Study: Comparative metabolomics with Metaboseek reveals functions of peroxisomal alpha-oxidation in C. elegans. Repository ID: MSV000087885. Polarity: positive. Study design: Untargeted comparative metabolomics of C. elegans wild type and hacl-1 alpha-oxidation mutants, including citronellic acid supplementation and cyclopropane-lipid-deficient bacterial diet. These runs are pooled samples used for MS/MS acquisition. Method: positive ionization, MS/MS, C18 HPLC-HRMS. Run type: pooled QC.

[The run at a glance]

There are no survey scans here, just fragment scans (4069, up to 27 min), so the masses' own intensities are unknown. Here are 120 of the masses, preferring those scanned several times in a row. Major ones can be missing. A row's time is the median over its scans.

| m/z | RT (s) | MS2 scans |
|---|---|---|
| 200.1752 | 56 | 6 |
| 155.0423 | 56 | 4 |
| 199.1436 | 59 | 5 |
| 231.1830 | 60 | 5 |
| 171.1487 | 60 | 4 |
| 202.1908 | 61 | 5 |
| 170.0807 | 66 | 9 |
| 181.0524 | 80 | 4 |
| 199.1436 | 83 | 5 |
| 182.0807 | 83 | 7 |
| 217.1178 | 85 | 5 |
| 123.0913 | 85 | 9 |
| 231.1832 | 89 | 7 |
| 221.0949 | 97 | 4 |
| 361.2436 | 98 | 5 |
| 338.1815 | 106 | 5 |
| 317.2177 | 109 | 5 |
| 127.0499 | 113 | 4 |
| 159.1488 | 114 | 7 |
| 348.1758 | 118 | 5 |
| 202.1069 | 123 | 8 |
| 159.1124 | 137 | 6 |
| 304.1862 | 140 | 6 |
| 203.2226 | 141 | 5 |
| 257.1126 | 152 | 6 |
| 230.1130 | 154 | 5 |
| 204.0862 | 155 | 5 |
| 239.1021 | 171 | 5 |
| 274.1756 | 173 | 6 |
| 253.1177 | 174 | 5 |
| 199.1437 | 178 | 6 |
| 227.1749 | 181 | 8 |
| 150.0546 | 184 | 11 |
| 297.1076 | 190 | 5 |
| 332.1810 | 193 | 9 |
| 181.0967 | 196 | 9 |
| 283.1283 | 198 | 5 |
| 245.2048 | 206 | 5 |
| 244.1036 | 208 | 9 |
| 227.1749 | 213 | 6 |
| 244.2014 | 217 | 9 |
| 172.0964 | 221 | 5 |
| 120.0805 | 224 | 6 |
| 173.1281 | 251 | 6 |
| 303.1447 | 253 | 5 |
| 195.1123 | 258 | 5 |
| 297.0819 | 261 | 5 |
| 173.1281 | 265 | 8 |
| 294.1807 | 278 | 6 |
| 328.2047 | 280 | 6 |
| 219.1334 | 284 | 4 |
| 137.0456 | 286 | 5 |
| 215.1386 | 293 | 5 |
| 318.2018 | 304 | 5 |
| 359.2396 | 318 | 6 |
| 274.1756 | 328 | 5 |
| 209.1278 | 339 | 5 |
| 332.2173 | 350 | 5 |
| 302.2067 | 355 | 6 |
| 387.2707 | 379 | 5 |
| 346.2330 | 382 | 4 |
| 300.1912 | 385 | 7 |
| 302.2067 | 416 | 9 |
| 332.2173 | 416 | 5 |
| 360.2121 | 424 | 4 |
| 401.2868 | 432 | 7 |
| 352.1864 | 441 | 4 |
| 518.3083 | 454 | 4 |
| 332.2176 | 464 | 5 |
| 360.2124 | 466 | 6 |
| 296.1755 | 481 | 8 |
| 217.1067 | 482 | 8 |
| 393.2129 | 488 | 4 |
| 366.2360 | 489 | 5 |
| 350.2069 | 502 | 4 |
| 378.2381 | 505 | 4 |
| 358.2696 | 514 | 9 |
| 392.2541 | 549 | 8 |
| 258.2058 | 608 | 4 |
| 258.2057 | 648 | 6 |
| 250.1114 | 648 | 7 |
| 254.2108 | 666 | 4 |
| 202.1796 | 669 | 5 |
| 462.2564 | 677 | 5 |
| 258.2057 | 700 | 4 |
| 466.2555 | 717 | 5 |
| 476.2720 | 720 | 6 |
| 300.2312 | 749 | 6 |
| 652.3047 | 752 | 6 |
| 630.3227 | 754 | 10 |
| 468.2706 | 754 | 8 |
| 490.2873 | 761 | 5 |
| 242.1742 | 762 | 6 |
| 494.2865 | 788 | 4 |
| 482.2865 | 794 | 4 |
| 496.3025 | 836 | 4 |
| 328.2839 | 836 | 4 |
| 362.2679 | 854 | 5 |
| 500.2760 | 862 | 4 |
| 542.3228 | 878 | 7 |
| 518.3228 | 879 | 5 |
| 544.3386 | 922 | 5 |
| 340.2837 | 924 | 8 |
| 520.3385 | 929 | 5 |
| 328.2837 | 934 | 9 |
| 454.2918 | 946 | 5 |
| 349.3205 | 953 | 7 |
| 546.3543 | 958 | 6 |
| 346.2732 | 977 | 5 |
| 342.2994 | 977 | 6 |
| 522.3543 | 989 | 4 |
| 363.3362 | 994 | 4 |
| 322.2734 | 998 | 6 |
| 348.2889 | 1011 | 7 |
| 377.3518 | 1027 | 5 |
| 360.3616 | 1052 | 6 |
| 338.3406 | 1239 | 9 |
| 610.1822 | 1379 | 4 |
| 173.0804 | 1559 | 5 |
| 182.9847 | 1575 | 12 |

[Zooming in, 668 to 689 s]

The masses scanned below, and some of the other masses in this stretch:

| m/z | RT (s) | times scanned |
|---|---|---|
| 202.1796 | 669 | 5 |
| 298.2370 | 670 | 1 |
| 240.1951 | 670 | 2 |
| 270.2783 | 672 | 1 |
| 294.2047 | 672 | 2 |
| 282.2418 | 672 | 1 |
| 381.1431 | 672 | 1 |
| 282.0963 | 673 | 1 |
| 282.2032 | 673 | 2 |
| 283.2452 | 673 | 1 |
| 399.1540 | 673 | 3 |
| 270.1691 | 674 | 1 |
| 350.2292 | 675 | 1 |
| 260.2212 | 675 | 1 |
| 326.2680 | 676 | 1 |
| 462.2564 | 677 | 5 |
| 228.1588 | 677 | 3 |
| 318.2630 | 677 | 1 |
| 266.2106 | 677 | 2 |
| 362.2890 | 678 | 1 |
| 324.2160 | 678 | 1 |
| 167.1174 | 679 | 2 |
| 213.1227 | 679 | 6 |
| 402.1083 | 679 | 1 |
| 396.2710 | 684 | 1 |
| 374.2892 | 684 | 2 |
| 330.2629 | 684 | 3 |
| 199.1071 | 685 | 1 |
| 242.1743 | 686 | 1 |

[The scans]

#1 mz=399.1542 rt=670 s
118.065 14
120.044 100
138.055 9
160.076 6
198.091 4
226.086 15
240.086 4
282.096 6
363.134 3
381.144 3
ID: [M+H]+ of C21H22N2O6; best candidate, uncertain: Nc1ccccc1C(=O)OCC1OC(n2ccc3ccccc32)C(O)C(O)C1O.
Ranked candidates for C21H22N2O6 [M+H]+: Nc1ccccc1C(=O)OCC1OC(n2ccc3ccccc32)C(O)C(O)C1O 0.64; not listed 0.36
Peak formulas, by exact mass: 282.096 C13H16NO6+; 240.086 C11H14NO5+; 226.086 C14H12NO2+; 198.091 C13H12NO+; 160.076 C10H10NO+; 138.055 C7H8NO2+; 120.044 C7H6NO+; 118.065 C8H8N+

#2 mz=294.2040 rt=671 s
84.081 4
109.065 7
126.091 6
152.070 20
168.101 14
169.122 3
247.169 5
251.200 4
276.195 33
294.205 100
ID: Fragments with one fitting formula: 169.122 C10H17O2+, 126.091 C7H12NO+, 84.081 C5H10N+. No formula scored well. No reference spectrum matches.

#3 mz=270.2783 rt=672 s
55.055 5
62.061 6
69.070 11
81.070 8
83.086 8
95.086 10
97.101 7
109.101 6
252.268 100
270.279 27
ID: Ion C17H36NO+, likely [M+H]+ of C17H35NO; structure open.
Peak formulas, by exact mass: 270.279 C17H36NO+ precursor; 252.268 C17H34N+ (H2O lost); 109.101 C8H13+; 97.101 C7H13+; 95.086 C7H11+; 83.086 C6H11+; 81.070 C6H9+; 69.070 C5H9+; 62.061 C2H8NO+; 55.055 C4H7+

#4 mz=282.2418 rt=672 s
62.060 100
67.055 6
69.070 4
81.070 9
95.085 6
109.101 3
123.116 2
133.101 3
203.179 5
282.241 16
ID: N-acylethanolamine; NAE 15:2; C17H31NO2; [M+H]+. Double-bond position and branching are not determined.
Peak formulas, by exact mass: 282.241 C17H32NO2+ precursor; 203.179 C15H23+; 95.085 C7H11+; 81.070 C6H9+; 67.055 C5H7+; 62.060 C2H8NO+

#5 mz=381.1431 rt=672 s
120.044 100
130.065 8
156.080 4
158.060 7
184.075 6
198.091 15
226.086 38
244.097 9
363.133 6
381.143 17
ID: Comes out with scan 1, and the two masses fit one molecule, C21H22N2O6, as [M+H]+ there and [M+H-H2O]+ here. That would make the ion C21H21N2O5+.
Peak formulas, by exact mass: 381.143 C21H21N2O5+ precursor; 363.133 C21H19N2O4+ (H2O lost); 244.097 C14H14NO3+; 226.086 C14H12NO2+; 198.091 C13H12NO+; 184.075 C12H10NO+; 158.060 C10H8NO+; 156.080 C11H10N+; 130.065 C9H8N+; 120.044 C7H6NO+

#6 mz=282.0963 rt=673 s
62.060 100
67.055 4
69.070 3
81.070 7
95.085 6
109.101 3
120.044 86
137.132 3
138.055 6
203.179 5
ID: Losses from the precursor: C6H10O5 to 120.044. Fragments with one fitting formula: 138.055 C7H8NO2+, 95.085 C7H11+, 81.070 C6H9+. No formula scored well. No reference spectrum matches.

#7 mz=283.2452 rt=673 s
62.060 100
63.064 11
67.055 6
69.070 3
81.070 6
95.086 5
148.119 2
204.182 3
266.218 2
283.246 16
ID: Composition C17H32NO2+; not identified further. The selected precursor is its M+1 isotope peak.

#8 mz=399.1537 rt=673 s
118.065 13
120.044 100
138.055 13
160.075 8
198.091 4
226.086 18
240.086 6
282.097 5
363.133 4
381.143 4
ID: [M+H]+ of C21H22N2O6; best candidate, uncertain: Nc1ccccc1C(=O)OCC1OC(n2ccc3ccccc32)C(O)C(O)C1O.
Ranked candidates for C21H22N2O6 [M+H]+: Nc1ccccc1C(=O)OCC1OC(n2ccc3ccccc32)C(O)C(O)C1O 0.65; not listed 0.35
Peak formulas, by exact mass: 381.143 C21H21N2O5+ (H2O lost); 282.097 C13H16NO6+; 240.086 C11H14NO5+; 226.086 C14H12NO2+; 198.091 C13H12NO+; 160.075 C10H10NO+; 138.055 C7H8NO2+; 120.044 C7H6NO+; 118.065 C8H8N+

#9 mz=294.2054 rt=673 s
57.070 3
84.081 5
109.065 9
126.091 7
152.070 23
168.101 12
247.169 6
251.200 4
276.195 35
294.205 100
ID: Ion C17H28NO3+, likely [M+H]+ of C17H27NO3; structure open. Class: Pyrans.
Peak formulas, by exact mass: 294.205 C17H28NO3+ precursor; 276.195 C17H26NO2+ (H2O lost); 251.200 C16H27O2+ (HNCO lost); 247.169 C16H23O2+ (CH5NO lost); 168.101 C9H14NO2+; 152.070 C8H10NO2+; 126.091 C7H12NO+; 109.065 C7H9O+; 84.081 C5H10N+; 57.070 C4H9+

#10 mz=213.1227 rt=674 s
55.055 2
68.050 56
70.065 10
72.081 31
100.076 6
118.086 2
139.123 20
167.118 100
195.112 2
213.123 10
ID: Ion C10H17N2O3+, likely [M+H]+ of C10H16N2O3; structure open. Class: Carboxylic acids and derivatives.
Ranked candidates for C10H16N2O3 [M+H]+: CC(C)C(NC(=O)C1CCC=N1)C(=O)O (in silico) 0.14; not listed 0.86
Peak formulas, by exact mass: 213.123 C10H17N2O3+ precursor; 167.118 C9H15N2O+ (CH2O2 lost); 139.123 C8H15N2+ (C2H2O3 lost); 100.076 C5H10NO+; 72.081 C4H10N+; 70.065 C4H8N+; 68.050 C4H6N+

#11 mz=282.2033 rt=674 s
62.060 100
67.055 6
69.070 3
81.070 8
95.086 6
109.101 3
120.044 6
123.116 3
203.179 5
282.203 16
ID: Fragments with one fitting formula: 81.070 C6H9+. No formula scored well. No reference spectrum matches.

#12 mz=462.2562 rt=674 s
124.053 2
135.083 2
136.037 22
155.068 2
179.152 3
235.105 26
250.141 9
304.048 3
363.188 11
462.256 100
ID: Ranked ion formulas (unconfirmed): C22H37N3NaO6+ 0.08. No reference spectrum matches.

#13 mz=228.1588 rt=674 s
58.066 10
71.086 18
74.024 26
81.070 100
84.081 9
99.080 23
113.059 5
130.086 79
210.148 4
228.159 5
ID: Ion C12H22NO3+, likely [M+H]+ of C12H21NO3; structure open. Class: Carboxylic acids and derivatives.
Ranked candidates for C12H21NO3 [M+H]+: CC(C)CCC(=O)NC1C(=O)OC(C)C1C (in silico) 0.17; not listed 0.83
Peak formulas, by exact mass: 228.159 C12H22NO3+ precursor; 210.148 C12H20NO2+ (H2O lost); 130.086 C6H12NO2+ (C6H10O lost); 113.059 C6H9O2+; 99.080 C6H11O+; 84.081 C5H10N+; 81.070 C6H9+; 74.024 C2H4NO2+; 71.086 C5H11+; 58.066 C3H8N+

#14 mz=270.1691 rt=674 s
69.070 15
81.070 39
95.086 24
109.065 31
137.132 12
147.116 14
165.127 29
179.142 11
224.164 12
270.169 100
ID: Best ion formula, uncertain: C14H24NO4+.
Peak formulas, by exact mass: 270.169 C14H24NO4+ precursor; 224.164 C13H22NO2+ (CH2O2 lost); 179.142 C12H19O+ (C2H5NO3 lost); 165.127 C11H17O+; 147.116 C11H15+; 137.132 C10H17+; 109.065 C7H9O+; 95.086 C7H11+; 81.070 C6H9+; 69.070 C5H9+

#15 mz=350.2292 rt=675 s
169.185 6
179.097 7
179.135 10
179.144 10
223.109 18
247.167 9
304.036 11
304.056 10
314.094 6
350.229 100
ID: Composition C18H33NNaO4+; not identified further. Another ion of the same compound would help confirm this.

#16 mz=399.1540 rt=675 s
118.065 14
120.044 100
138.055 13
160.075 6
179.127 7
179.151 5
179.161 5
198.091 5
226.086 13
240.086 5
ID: [M+H]+ of C21H22N2O6; best candidate, uncertain: Nc1ccccc1C(=O)OCC1OC(n2ccc3ccccc32)C(O)C(O)C1O.
Ranked candidates for C21H22N2O6 [M+H]+: Nc1ccccc1C(=O)OCC1OC(n2ccc3ccccc32)C(O)C(O)C1O 0.63; not listed 0.37
Peak formulas, by exact mass: 240.086 C11H14NO5+; 226.086 C14H12NO2+; 198.091 C13H12NO+; 160.075 C10H10NO+; 138.055 C7H8NO2+; 120.044 C7H6NO+; 118.065 C8H8N+

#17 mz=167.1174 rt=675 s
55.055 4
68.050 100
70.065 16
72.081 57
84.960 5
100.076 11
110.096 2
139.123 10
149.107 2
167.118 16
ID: Ion C9H15N2O+, likely [M+H]+ of C9H14N2O; structure open.
Peak formulas, by exact mass: 167.118 C9H15N2O+ precursor; 139.123 C8H15N2+ (CO lost); 100.076 C5H10NO+ (C4H5N lost); 72.081 C4H10N+ (C5H5NO lost); 70.065 C4H8N+ (C5H7NO lost); 68.050 C4H6N+ (C5H9NO lost)

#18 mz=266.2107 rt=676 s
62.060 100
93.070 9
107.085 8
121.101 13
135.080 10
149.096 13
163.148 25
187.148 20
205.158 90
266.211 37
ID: NAE 14:3, C16H27NO2, [M+H]+; N-acylethanolamine by its class-specific fragments.
Peak formulas, by exact mass: 266.211 C16H28NO2+ precursor; 205.158 C14H21O+ (C2H7NO lost); 187.148 C14H19+; 163.148 C12H19+; 149.096 C10H13O+; 135.080 C9H11O+; 121.101 C9H13+; 107.085 C8H11+; 93.070 C7H9+; 62.060 C2H8NO+

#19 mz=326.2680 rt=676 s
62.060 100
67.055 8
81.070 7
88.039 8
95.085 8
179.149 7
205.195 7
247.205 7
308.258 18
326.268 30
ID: Composition C19H36NO3+; not identified further. May be an in-source fragment.
Peak formulas, by exact mass: 326.268 C19H36NO3+ precursor; 308.258 C19H34NO2+ (H2O lost); 247.205 C17H27O+; 205.195 C15H25+; 95.085 C7H11+; 88.039 C3H6NO2+; 81.070 C6H9+; 67.055 C5H7+; 62.060 C2H8NO+

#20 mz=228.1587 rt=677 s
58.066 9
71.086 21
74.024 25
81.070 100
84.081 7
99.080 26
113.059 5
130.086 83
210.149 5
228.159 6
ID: Ion C12H22NO3+, likely [M+H]+ of C12H21NO3; structure open. Class: Carboxylic acids and derivatives.
Ranked candidates for C12H21NO3 [M+H]+: CC(C)CCC(=O)NC1C(=O)OC(C)C1C (in silico) 0.17; not listed 0.83
Peak formulas, by exact mass: 228.159 C12H22NO3+ precursor; 210.149 C12H20NO2+ (H2O lost); 130.086 C6H12NO2+ (C6H10O lost); 113.059 C6H9O2+; 99.080 C6H11O+; 84.081 C5H10N+; 81.070 C6H9+; 74.024 C2H4NO2+; 71.086 C5H11+; 58.066 C3H8N+

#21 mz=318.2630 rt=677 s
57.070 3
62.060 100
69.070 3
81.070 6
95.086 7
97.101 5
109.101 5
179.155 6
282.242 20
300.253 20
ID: Ion C17H36NO4+, likely [M+H]+ of C17H35NO4; structure open.
Peak formulas, by exact mass: 300.253 C17H34NO3+ (H2O lost); 282.242 C17H32NO2+ (2 H2O lost); 109.101 C8H13+; 97.101 C7H13+; 95.086 C7H11+; 81.070 C6H9+; 62.060 C2H8NO+

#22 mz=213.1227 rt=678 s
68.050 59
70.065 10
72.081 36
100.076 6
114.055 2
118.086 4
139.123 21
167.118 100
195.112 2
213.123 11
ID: Ion C10H17N2O3+, likely [M+H]+ of C10H16N2O3; structure open. Class: Carboxylic acids and derivatives.
Ranked candidates for C10H16N2O3 [M+H]+: CC(C)C(NC(=O)C1CCC=N1)C(=O)O (in silico) 0.14; not listed 0.86
Peak formulas, by exact mass: 213.123 C10H17N2O3+ precursor; 167.118 C9H15N2O+ (CH2O2 lost); 139.123 C8H15N2+ (C2H2O3 lost); 100.076 C5H10NO+; 72.081 C4H10N+; 70.065 C4H8N+; 68.050 C4H6N+

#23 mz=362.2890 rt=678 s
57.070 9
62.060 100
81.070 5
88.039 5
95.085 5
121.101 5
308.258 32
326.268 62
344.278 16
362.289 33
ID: Ion C19H40NO5+, likely [M+H]+ of C19H39NO5; structure open.
Ranked candidates for C19H39NO5 [M+H]+: CCCCCCCC(O)C(O)CCCCCC(O)CC(=O)NCCO (in silico) 0.09; O=C(CCCCCCCC(O)C(O)CCCCCCCO)NCCO (in silico) 0.04; not listed 0.87
Peak formulas, by exact mass: 362.289 C19H40NO5+ precursor; 344.278 C19H38NO4+ (H2O lost); 326.268 C19H36NO3+ (2 H2O lost); 308.258 C19H34NO2+ (3 H2O lost); 121.101 C9H13+; 95.085 C7H11+; 88.039 C3H6NO2+; 81.070 C6H9+; 62.060 C2H8NO+; 57.070 C4H9+

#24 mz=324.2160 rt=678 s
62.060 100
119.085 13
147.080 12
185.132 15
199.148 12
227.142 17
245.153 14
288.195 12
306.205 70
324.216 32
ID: Composition C18H30NO4+; not identified further.
Peak formulas, by exact mass: 324.216 C18H30NO4+ precursor; 306.205 C18H28NO3+ (H2O lost); 288.195 C18H26NO2+ (2 H2O lost); 245.153 C16H21O2+; 227.142 C16H19O+; 199.148 C15H19+; 147.080 C10H11O+; 119.085 C9H11+; 62.060 C2H8NO+

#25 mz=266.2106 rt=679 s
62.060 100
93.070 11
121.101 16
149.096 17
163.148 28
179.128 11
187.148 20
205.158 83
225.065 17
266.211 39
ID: [M+H]+ of NAE 14:3, C16H27NO2 (rule-based lipid annotation). Double-bond position and branching are not determined.
Peak formulas, by exact mass: 266.211 C16H28NO2+ precursor; 205.158 C14H21O+ (C2H7NO lost); 187.148 C14H19+; 163.148 C12H19+; 149.096 C10H13O+; 121.101 C9H13+; 93.070 C7H9+; 62.060 C2H8NO+

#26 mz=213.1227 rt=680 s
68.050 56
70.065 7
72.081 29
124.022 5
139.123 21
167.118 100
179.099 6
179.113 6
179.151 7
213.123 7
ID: Ion C10H17N2O3+, likely [M+H]+ of C10H16N2O3; structure open. Class: Carboxylic acids and derivatives.
Ranked candidates for C10H16N2O3 [M+H]+: CC(C)C(NC(=O)C1CCC=N1)C(=O)O (in silico) 0.14; not listed 0.86
Peak formulas, by exact mass: 213.123 C10H17N2O3+ precursor; 167.118 C9H15N2O+ (CH2O2 lost); 139.123 C8H15N2+ (C2H2O3 lost); 72.081 C4H10N+; 70.065 C4H8N+; 68.050 C4H6N+

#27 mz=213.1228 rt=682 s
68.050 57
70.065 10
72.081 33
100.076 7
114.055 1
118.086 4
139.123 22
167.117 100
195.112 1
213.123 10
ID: Ion C10H17N2O3+, likely [M+H]+ of C10H16N2O3; structure open. Class: Carboxylic acids and derivatives.
Ranked candidates for C10H16N2O3 [M+H]+: CC(C)C(NC(=O)C1CCC=N1)C(=O)O (in silico) 0.14; not listed 0.86
Peak formulas, by exact mass: 213.123 C10H17N2O3+ precursor; 167.117 C9H15N2O+ (CH2O2 lost); 139.123 C8H15N2+ (C2H2O3 lost); 100.076 C5H10NO+; 72.081 C4H10N+; 70.065 C4H8N+; 68.050 C4H6N+

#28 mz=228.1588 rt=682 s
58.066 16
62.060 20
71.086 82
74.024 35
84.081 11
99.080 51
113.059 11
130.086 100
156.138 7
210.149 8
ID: Ion C12H22NO3+, likely [M+H]+ of C12H21NO3; structure open. Class: Carboxylic acids and derivatives.
Peak formulas, by exact mass: 210.149 C12H20NO2+ (H2O lost); 156.138 C9H18NO+ (C3H4O2 lost); 130.086 C6H12NO2+ (C6H10O lost); 113.059 C6H9O2+; 99.080 C6H11O+; 84.081 C5H10N+; 74.024 C2H4NO2+; 71.086 C5H11+; 62.060 C2H8NO+; 58.066 C3H8N+

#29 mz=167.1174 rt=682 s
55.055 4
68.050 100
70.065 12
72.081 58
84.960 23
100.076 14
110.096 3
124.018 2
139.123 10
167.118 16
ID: Ion C9H15N2O+, likely [M+H]+ of C9H14N2O; structure open.
Peak formulas, by exact mass: 167.118 C9H15N2O+ precursor; 139.123 C8H15N2+ (CO lost); 100.076 C5H10NO+ (C4H5N lost); 72.081 C4H10N+ (C5H5NO lost); 70.065 C4H8N+ (C5H7NO lost); 68.050 C4H6N+ (C5H9NO lost); 55.055 C4H7+

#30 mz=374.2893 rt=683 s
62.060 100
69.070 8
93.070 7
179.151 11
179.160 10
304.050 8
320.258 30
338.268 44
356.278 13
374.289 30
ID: Composition C20H40NO5+; not identified further.
Peak formulas, by exact mass: 374.289 C20H40NO5+ precursor; 356.278 C20H38NO4+ (H2O lost); 338.268 C20H36NO3+ (2 H2O lost); 320.258 C20H34NO2+ (3 H2O lost); 93.070 C7H9+; 69.070 C5H9+; 62.060 C2H8NO+

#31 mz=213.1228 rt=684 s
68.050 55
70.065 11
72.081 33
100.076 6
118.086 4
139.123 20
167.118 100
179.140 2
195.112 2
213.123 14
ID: Ion C10H17N2O3+, likely [M+H]+ of C10H16N2O3; structure open. Class: Carboxylic acids and derivatives.
Ranked candidates for C10H16N2O3 [M+H]+: CC(C)C(NC(=O)C1CCC=N1)C(=O)O (in silico) 0.14; not listed 0.86
Peak formulas, by exact mass: 213.123 C10H17N2O3+ precursor; 167.118 C9H15N2O+ (CH2O2 lost); 139.123 C8H15N2+ (C2H2O3 lost); 118.086 C5H12NO2+ (C5H5NO lost); 100.076 C5H10NO+; 72.081 C4H10N+; 70.065 C4H8N+; 68.050 C4H6N+

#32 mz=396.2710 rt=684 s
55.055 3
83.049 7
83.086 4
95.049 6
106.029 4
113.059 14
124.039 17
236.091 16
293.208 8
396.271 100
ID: Best ion formula, uncertain: C20H39NNaO5+. Another ion of the same compound would help confirm this.
Peak formulas, by exact mass: 396.271 C20H39NNaO5+ precursor; 293.208 C16H30NaO3+; 124.039 C6H6NO2+; 113.059 C6H9O2+; 106.029 C6H4NO+; 95.049 C6H7O+; 83.086 C6H11+; 83.049 C5H7O+; 55.055 C4H7+

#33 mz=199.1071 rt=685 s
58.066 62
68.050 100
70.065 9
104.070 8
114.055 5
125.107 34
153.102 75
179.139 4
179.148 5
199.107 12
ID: Ion C9H15N2O3+, likely [M+H]+ of C9H14N2O3; structure open. Class: Carboxylic acids and derivatives.
Ranked candidates for C9H14N2O3 [M+H]+: 2-[[2-(prop-2-ynylamino)acetyl]amino]butanoic acid, C#CCNCC(=O)NC(CC)C(=O)O 0.16; CCC(NC(=O)C1CC=CN1)C(=O)O (in silico) 0.05; not listed 0.79
Peak formulas, by exact mass: 199.107 C9H15N2O3+ precursor; 153.102 C8H13N2O+ (CH2O2 lost); 125.107 C7H13N2+ (C2H2O3 lost); 114.055 C5H8NO2+ (C4H7NO lost); 104.070 C4H10NO2+ (C5H5NO lost); 70.065 C4H8N+; 68.050 C4H6N+; 58.066 C3H8N+

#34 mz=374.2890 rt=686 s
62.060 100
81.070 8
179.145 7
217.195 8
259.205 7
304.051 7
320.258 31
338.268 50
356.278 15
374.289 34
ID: Ion C20H40NO5+, likely [M+H]+ of C20H39NO5; structure open.
Peak formulas, by exact mass: 374.289 C20H40NO5+ precursor; 356.278 C20H38NO4+ (H2O lost); 338.268 C20H36NO3+ (2 H2O lost); 320.258 C20H34NO2+ (3 H2O lost); 259.205 C18H27O+; 81.070 C6H9+; 62.060 C2H8NO+

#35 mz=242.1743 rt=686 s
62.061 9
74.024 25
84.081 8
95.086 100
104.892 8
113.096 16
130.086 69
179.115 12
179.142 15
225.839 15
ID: Ion C13H24NO3+, likely [M+H]+ of C13H23NO3; structure open. Class: Carboxylic acids and derivatives.
Peak formulas, by exact mass: 179.142 C12H19O+ (CH5NO2 lost); 130.086 C6H12NO2+; 113.096 C7H13O+; 95.086 C7H11+; 84.081 C5H10N+; 74.024 C2H4NO2+; 62.061 C2H8NO+

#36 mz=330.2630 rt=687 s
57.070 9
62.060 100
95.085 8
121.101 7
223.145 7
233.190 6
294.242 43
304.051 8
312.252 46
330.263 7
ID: Ion C18H36NO4+, likely [M+H]+ of C18H35NO4; structure open.
Ranked candidates for C18H35NO4 [M+H]+: O=C(O)CCCCCCCCCCCCCCC(=O)NCCO (in silico) 0.14; not listed 0.86
Peak formulas, by exact mass: 330.263 C18H36NO4+ precursor; 312.252 C18H34NO3+ (H2O lost); 294.242 C18H32NO2+ (2 H2O lost); 233.190 C16H25O+; 121.101 C9H13+; 95.085 C7H11+; 62.060 C2H8NO+; 57.070 C4H9+

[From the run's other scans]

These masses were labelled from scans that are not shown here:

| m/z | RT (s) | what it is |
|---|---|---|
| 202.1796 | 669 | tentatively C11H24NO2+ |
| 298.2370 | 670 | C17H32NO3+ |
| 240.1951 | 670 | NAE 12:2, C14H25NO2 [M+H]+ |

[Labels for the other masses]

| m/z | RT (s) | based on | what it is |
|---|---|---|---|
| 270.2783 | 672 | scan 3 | probably C17H35NO [M+H]+ |
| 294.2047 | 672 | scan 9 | probably C17H27NO3 [M+H]+ |
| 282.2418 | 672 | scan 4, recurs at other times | NAE 15:2, C17H31NO2 [M+H]+ (perhaps background, or a peak's tail) |
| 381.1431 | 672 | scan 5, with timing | probably [M+H-H2O]+ of the molecule that gives 399.1540 (C21H22N2O6) |
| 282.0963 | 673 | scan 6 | unknown |
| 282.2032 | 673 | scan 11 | unknown |
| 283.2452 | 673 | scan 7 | perhaps an isotope peak of C17H32NO2+ |
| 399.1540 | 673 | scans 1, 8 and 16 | tentatively Nc1ccccc1C(=O)OCC1OC(n2ccc3ccccc32)C(O)C(O)C1O, C21H22N2O6 [M+H]+ |
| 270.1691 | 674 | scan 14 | tentatively C14H24NO4+ |
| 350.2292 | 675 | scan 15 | probably C18H33NNaO4+ |
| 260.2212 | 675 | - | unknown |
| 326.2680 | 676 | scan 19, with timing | probably [M+H-2H2O]+ of the molecule that gives 362.2890 (C19H39NO5) |
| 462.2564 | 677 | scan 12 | unknown |
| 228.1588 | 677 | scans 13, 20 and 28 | probably C12H21NO3 [M+H]+ |
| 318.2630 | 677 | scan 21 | probably C17H35NO4 [M+H]+ |
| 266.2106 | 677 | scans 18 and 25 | NAE 14:3, C16H27NO2 [M+H]+ |
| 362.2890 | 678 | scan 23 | probably C19H39NO5 [M+H]+ |
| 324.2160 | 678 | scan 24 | C18H30NO4+ |
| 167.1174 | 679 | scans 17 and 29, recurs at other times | probably C9H14N2O [M+H]+ (perhaps background, or a peak's tail) |
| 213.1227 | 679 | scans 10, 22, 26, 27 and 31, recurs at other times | probably C10H16N2O3 [M+H]+ (perhaps background, or a peak's tail) |
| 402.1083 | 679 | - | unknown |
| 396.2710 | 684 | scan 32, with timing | probably [M+Na]+ of the molecule that gives 374.2892 (C20H39NO5) |
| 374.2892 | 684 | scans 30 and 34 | probably C20H39NO5 [M+H]+ |
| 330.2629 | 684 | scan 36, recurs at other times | probably C18H35NO4 [M+H]+ (perhaps background, or a peak's tail) |
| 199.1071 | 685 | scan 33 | probably C9H14N2O3 [M+H]+ |
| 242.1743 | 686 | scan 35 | probably C13H23NO3 [M+H]+ |

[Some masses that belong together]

- At 673 s, 2 masses probably come from one molecule, tentatively Nc1ccccc1C(=O)OCC1OC(n2ccc3ccccc32)C(O)C(O)C1O (C21H22N2O6): 399.1540 [M+H]+ and 381.1431 [M+H-H2O]+.
- At 678 s, 2 masses probably come from one molecule, C19H39NO5: 362.2890 [M+H]+ and 326.2680 [M+H-2H2O]+.
- At 684 s, 2 masses probably come from one molecule, C20H39NO5: 374.2892 [M+H]+ and 396.2710 [M+Na]+.